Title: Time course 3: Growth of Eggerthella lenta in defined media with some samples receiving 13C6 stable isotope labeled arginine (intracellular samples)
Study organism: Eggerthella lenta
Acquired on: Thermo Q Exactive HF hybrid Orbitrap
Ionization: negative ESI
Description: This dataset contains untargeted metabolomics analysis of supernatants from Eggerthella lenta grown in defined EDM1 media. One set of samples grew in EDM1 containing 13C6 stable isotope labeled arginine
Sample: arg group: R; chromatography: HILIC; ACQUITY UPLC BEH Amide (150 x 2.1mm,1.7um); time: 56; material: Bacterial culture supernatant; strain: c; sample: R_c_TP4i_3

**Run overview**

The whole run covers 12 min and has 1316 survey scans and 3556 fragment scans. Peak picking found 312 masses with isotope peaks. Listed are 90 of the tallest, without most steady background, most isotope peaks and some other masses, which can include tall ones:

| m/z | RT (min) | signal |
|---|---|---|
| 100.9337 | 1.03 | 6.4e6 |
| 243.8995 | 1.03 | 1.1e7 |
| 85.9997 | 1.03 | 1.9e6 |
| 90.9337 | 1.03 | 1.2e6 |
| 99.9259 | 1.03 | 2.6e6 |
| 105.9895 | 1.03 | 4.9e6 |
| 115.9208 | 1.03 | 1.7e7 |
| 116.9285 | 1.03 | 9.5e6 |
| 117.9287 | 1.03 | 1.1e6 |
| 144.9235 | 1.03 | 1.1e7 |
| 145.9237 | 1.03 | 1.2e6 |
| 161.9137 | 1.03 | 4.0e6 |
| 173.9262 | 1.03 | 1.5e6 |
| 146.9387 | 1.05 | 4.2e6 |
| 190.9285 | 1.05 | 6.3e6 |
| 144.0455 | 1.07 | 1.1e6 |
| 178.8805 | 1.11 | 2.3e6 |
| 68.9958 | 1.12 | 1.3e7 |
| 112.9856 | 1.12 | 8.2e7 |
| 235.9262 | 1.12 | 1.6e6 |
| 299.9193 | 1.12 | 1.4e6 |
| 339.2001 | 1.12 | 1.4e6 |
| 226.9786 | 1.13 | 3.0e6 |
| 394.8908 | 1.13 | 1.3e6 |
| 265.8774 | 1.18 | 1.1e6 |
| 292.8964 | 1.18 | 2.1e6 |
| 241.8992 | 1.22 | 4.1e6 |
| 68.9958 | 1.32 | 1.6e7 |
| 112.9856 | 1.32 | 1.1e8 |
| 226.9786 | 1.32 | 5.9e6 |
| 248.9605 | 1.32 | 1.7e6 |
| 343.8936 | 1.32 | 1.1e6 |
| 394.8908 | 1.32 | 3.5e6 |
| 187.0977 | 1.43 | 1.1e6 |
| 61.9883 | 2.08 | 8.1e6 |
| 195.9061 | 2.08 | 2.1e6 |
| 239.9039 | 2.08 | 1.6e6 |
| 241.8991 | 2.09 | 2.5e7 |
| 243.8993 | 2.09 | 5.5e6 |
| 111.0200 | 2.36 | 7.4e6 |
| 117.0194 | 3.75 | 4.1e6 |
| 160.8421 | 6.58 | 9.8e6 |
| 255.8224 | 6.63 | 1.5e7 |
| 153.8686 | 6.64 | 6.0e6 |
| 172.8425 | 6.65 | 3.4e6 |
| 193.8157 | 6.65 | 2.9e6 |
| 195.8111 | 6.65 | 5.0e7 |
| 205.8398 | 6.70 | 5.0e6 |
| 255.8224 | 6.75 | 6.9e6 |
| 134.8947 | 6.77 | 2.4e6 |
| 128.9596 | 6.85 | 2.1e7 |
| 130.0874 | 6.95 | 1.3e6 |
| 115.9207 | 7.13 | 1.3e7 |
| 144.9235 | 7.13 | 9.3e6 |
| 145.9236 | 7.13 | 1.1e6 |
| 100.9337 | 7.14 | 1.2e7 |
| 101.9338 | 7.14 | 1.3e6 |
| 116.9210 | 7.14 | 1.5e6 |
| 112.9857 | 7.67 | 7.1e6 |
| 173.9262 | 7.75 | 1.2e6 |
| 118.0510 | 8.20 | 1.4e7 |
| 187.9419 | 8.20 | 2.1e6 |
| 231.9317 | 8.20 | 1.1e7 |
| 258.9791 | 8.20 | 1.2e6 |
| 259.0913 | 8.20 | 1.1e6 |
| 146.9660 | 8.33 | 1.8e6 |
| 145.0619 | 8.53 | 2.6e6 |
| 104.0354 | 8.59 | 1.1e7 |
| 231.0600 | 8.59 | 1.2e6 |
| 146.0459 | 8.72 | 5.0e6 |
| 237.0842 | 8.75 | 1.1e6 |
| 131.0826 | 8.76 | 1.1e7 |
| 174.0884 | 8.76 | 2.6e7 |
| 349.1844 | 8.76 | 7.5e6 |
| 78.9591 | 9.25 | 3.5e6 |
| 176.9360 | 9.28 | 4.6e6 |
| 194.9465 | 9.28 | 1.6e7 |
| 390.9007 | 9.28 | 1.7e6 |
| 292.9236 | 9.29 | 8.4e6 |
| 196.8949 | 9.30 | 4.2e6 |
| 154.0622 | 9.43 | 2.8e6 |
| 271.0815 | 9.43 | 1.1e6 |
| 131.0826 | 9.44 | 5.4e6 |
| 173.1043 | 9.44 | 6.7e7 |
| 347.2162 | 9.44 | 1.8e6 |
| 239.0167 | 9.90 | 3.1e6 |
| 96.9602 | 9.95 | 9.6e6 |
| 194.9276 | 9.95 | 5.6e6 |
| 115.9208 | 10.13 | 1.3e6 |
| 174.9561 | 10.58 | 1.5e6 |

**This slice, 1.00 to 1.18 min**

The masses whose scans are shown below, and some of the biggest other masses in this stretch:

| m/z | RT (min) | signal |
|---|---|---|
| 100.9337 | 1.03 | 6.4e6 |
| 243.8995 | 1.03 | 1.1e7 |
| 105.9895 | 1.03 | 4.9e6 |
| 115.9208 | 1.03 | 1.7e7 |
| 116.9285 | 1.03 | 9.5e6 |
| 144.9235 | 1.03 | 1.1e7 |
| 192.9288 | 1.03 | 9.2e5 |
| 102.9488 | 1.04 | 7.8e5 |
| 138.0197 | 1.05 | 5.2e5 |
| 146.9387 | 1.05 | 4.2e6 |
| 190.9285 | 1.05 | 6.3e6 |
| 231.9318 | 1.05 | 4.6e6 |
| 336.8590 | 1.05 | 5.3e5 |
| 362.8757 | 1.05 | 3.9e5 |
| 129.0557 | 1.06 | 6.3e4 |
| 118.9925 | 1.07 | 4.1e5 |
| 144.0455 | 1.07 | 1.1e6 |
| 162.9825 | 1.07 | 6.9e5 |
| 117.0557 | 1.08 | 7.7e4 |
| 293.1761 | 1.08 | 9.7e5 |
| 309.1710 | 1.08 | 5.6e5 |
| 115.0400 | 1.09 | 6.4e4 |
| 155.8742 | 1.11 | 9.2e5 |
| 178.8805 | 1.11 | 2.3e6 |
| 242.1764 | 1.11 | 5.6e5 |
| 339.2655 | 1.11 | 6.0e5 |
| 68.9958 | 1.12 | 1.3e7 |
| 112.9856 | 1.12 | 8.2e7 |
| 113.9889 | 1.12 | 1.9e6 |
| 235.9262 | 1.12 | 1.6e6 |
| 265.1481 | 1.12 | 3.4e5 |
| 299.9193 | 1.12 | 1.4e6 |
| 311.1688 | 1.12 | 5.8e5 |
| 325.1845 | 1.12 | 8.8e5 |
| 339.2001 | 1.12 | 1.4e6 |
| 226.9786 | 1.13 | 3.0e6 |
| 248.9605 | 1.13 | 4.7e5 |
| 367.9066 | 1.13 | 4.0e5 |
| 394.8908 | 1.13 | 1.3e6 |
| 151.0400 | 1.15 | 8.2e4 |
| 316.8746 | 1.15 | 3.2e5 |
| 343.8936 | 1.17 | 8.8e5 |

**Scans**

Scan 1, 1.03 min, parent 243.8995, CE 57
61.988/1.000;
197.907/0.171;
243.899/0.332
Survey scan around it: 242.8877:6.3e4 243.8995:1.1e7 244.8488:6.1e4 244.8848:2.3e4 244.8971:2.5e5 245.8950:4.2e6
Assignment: Likely inorganic or metal-containing ion. This scan alone may not settle the call. (p = 0.78)

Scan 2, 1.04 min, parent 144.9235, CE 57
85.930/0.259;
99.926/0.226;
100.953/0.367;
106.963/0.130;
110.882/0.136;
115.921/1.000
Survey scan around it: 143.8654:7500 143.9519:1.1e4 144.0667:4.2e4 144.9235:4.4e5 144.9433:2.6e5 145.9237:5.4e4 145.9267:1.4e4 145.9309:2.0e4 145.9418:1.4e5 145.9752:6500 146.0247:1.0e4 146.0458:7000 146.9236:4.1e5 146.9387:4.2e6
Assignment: Likely inorganic or metal-containing ion. (p = 0.80)

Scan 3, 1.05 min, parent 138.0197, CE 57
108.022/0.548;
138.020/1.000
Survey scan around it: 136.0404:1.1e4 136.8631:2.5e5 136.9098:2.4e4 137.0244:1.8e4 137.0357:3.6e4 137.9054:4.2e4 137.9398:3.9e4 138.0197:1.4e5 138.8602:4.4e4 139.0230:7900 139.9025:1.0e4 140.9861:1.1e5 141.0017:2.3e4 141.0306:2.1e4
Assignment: Ion C6H4NO3-, likely [M-H]- of C6H5NO3; structure open.

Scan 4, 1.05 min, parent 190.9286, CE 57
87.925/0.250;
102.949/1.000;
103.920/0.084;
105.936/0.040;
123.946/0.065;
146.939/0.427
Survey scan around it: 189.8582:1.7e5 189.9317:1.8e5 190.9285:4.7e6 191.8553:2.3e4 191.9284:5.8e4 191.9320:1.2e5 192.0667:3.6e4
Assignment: Likely inorganic or metal-containing ion. (p = 0.80)

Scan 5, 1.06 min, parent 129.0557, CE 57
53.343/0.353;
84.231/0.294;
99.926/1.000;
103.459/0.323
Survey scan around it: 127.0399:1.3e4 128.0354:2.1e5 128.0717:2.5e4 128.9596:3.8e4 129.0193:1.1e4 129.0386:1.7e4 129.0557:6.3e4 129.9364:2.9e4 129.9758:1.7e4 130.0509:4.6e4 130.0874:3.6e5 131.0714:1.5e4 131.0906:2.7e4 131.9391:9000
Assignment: Ion formula C6H9O3-; adduct and structure open. This scan alone may not settle the call. Much of the strong signal is not assigned to this ion. The spectrum may be mixed.

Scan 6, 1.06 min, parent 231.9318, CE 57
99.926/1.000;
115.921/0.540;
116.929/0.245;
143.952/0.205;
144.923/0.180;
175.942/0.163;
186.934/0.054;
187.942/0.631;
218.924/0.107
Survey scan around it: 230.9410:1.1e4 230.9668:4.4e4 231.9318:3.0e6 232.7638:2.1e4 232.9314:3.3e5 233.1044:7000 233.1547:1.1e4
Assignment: Likely inorganic or metal-containing ion. (p = 0.80)

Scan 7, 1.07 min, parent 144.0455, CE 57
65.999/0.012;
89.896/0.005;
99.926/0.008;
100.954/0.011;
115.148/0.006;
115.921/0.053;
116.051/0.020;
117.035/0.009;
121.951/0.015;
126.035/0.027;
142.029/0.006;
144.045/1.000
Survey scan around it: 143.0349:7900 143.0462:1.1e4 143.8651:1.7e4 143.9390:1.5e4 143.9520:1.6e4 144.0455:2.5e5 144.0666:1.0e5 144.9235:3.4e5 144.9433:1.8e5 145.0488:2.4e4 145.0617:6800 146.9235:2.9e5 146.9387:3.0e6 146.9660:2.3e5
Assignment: Ion C9H6NO-, likely [M-H]- of C9H7NO; structure open.

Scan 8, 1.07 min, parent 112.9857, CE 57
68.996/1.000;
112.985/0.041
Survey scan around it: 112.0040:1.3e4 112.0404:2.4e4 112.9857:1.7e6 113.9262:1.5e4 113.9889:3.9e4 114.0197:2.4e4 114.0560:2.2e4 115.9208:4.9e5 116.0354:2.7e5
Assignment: [M-H]- of C2HF3O2, probably Trifluoroacetic acid, O=C(O)C(F)(F)F. (p = 0.72). Class: Carboxylic acids and derivatives. This scan alone may not settle the call.
Peak formulas, by exact mass:
  112.985 C2F3O2- (precursor)
  68.996 CF3- loss of CO2
Chance of each structure for C2HF3O2 [M-H]-:
  Trifluoroacetic acid, O=C(O)C(F)(F)F (0.72)
  none of these (0.28)

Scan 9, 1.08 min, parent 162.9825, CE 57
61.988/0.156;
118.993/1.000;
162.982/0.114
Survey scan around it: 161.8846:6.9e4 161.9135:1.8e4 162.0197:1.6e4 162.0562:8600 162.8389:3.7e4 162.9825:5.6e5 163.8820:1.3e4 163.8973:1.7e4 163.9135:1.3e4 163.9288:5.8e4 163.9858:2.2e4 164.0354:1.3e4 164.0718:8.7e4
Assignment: Tentative composition C3F5O2-. (p = 0.85).
Peak formulas, by exact mass:
  162.982 C3F5O2- (precursor)
  118.993 C2F5- loss of CO2

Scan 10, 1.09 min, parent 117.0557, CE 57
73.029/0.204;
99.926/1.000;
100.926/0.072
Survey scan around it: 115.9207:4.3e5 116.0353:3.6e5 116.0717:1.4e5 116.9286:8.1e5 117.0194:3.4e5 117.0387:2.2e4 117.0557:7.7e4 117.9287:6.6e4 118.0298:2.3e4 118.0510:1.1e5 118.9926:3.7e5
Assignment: Tentative composition C5H9O3-. This spectrum alone may not be enough to confirm it. The spectrum may be mixed.

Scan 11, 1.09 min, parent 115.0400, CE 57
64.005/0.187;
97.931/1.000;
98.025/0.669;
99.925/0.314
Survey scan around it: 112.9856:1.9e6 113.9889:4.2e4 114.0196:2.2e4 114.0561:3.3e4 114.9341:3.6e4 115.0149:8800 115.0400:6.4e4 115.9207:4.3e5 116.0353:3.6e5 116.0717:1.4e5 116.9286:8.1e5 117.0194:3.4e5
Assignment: Tentative composition C5H7O3-. Much of the strong signal is not assigned to this ion.

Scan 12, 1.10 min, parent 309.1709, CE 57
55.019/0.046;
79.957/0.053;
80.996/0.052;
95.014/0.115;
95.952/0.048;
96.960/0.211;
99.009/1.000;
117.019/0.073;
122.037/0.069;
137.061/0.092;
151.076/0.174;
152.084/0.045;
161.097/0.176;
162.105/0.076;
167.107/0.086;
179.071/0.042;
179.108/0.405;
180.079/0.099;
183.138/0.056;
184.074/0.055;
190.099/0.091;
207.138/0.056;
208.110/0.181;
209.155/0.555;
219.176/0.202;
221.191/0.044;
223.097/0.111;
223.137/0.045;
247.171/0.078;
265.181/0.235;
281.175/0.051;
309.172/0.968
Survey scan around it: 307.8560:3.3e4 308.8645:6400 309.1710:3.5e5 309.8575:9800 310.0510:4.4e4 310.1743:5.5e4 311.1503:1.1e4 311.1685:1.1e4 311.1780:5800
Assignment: Ion C17H25O5-, likely [M-H]- of C17H26O5; structure open. This scan alone may not settle the call. (p = 0.92).
Peak formulas, by exact mass:
  309.172 C17H25O5- (precursor)
  265.181 C16H25O3- loss of CO2
  247.171 C16H23O2- loss of CH2O3
  221.191 C15H25O- loss of C2O4
  219.176 C15H23O- loss of C2H2O4
  209.155 C13H21O2-
  208.110 C12H16O3-•
  207.138 C13H19O2-
  179.108 C11H15O2-
  179.071 C10H11O3-
  167.107 C10H15O2-
  161.097 C11H13O-
  151.076 C9H11O2-
  137.061 C8H9O2-
  117.019 C4H5O4-
  99.009 C4H3O3-
  95.014 C5H3O2-
  55.019 C3H3O-

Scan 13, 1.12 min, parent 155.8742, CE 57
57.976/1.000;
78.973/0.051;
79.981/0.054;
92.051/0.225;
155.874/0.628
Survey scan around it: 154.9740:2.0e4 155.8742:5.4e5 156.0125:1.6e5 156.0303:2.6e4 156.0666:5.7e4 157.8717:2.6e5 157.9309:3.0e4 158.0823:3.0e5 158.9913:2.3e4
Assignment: Likely inorganic or metal-containing ion. (p = 0.65)

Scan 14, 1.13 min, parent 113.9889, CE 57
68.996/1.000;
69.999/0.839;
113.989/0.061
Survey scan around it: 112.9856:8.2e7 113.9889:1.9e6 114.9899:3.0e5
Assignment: [M-H]- of C2HF3O2, probably Trifluoroacetic acid, O=C(O)C(F)(F)F. (p = 0.72) Class: Carboxylic acids and derivatives. What was isolated is the M+1 isotope of that ion.

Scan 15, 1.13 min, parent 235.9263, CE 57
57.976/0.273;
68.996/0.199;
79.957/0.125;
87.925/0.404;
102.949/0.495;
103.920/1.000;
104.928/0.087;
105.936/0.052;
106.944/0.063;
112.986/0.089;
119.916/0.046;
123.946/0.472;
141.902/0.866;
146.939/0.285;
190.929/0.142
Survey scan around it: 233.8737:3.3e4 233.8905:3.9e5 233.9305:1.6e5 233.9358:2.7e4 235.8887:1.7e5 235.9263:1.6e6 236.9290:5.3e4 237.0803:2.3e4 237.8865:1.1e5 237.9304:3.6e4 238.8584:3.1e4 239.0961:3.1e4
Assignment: Likely inorganic or metal-containing ion. (p = 0.80)

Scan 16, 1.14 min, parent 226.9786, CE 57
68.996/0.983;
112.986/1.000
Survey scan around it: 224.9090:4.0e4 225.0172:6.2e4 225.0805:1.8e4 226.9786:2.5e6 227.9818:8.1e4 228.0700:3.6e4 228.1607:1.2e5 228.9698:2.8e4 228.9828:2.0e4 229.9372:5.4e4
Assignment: Elutes with scan 8, and the two masses fit one molecule, C2HF3O2, as [M-H]- there and [2M-H]- here. So this ion is probably C4HF6O4-.
Peak formulas, by exact mass:
  112.986 C2F3O2-
  68.996 CF3-

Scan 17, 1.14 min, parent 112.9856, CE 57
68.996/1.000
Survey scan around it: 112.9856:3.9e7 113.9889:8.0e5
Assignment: Ion formula C2F3O2-; adduct and structure open. May be an in-source fragment. (p = 0.93).
Peak formulas, by exact mass:
  68.996 CF3- loss of CO2

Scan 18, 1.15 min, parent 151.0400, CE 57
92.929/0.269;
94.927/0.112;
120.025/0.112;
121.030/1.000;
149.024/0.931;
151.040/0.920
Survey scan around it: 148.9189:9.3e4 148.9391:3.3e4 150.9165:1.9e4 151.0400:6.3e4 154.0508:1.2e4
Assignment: Ion C8H7O3-, likely [M-H]- of C8H8O3; structure open.

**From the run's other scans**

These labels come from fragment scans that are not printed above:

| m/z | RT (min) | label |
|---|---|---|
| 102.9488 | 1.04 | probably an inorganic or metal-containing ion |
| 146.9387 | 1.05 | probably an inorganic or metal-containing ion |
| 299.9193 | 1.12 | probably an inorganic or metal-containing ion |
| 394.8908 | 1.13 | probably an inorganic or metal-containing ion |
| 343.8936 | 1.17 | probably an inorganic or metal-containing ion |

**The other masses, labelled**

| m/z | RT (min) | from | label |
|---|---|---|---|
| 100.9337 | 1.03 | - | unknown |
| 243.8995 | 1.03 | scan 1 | probably an inorganic or metal-containing ion |
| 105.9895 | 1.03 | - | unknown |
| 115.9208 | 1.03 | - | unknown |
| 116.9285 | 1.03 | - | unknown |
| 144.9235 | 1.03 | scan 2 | probably an inorganic or metal-containing ion |
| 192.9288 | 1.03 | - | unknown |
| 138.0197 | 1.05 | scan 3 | probably C6H5NO3 [M-H]- |
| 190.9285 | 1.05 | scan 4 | probably an inorganic or metal-containing ion |
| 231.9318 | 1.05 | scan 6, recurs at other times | probably an inorganic or metal-containing ion (perhaps background, or a peak's tail) |
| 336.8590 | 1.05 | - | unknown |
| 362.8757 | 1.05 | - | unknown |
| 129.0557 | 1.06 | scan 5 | probably C6H9O3- (the spectrum may be mixed) |
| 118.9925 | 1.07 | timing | probably an in-source fragment of the molecule that gives 162.9825 (tentatively C3F5O2-) |
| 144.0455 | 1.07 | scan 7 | probably C9H7NO [M-H]- |
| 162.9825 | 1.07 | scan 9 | tentatively C3F5O2- |
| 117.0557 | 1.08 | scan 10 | tentatively C5H9O3- (the spectrum may be mixed) |
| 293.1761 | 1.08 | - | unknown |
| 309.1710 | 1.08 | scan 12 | probably C17H26O5 [M-H]- |
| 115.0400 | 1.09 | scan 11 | tentatively C5H7O3- (the spectrum may be mixed) |
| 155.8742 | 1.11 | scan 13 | probably an inorganic or metal-containing ion |
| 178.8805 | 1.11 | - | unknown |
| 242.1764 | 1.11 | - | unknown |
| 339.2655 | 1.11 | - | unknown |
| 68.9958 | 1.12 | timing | probably an in-source fragment of the molecule that gives 112.9856 (likely Trifluoroacetic acid), usually a lab contaminant |
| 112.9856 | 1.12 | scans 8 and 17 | likely Trifluoroacetic acid, C2HF3O2 [M-H]-, usually a lab contaminant |
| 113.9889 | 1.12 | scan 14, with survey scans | probably an isotope peak of 112.9856 |
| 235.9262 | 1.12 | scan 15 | probably an inorganic or metal-containing ion |
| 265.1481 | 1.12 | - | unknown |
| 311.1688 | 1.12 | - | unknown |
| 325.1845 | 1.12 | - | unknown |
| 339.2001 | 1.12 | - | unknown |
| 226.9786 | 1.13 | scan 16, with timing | probably [2M-H]- of the molecule that gives 112.9856 (likely Trifluoroacetic acid), usually a lab contaminant |
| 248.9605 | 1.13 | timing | probably [2M+Na-2H]- of the molecule that gives 112.9856 (likely Trifluoroacetic acid), usually a lab contaminant |
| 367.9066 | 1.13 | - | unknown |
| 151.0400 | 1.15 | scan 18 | probably C8H8O3 [M-H]- |
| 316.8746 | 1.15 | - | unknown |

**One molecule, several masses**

- At 1.12 min, 4 masses probably come from one molecule, likely Trifluoroacetic acid (C2HF3O2), usually a lab contaminant: 112.9856 [M-H]-, 226.9786 [2M-H]-, 248.9605 [2M+Na-2H]- and 68.9958 fragment.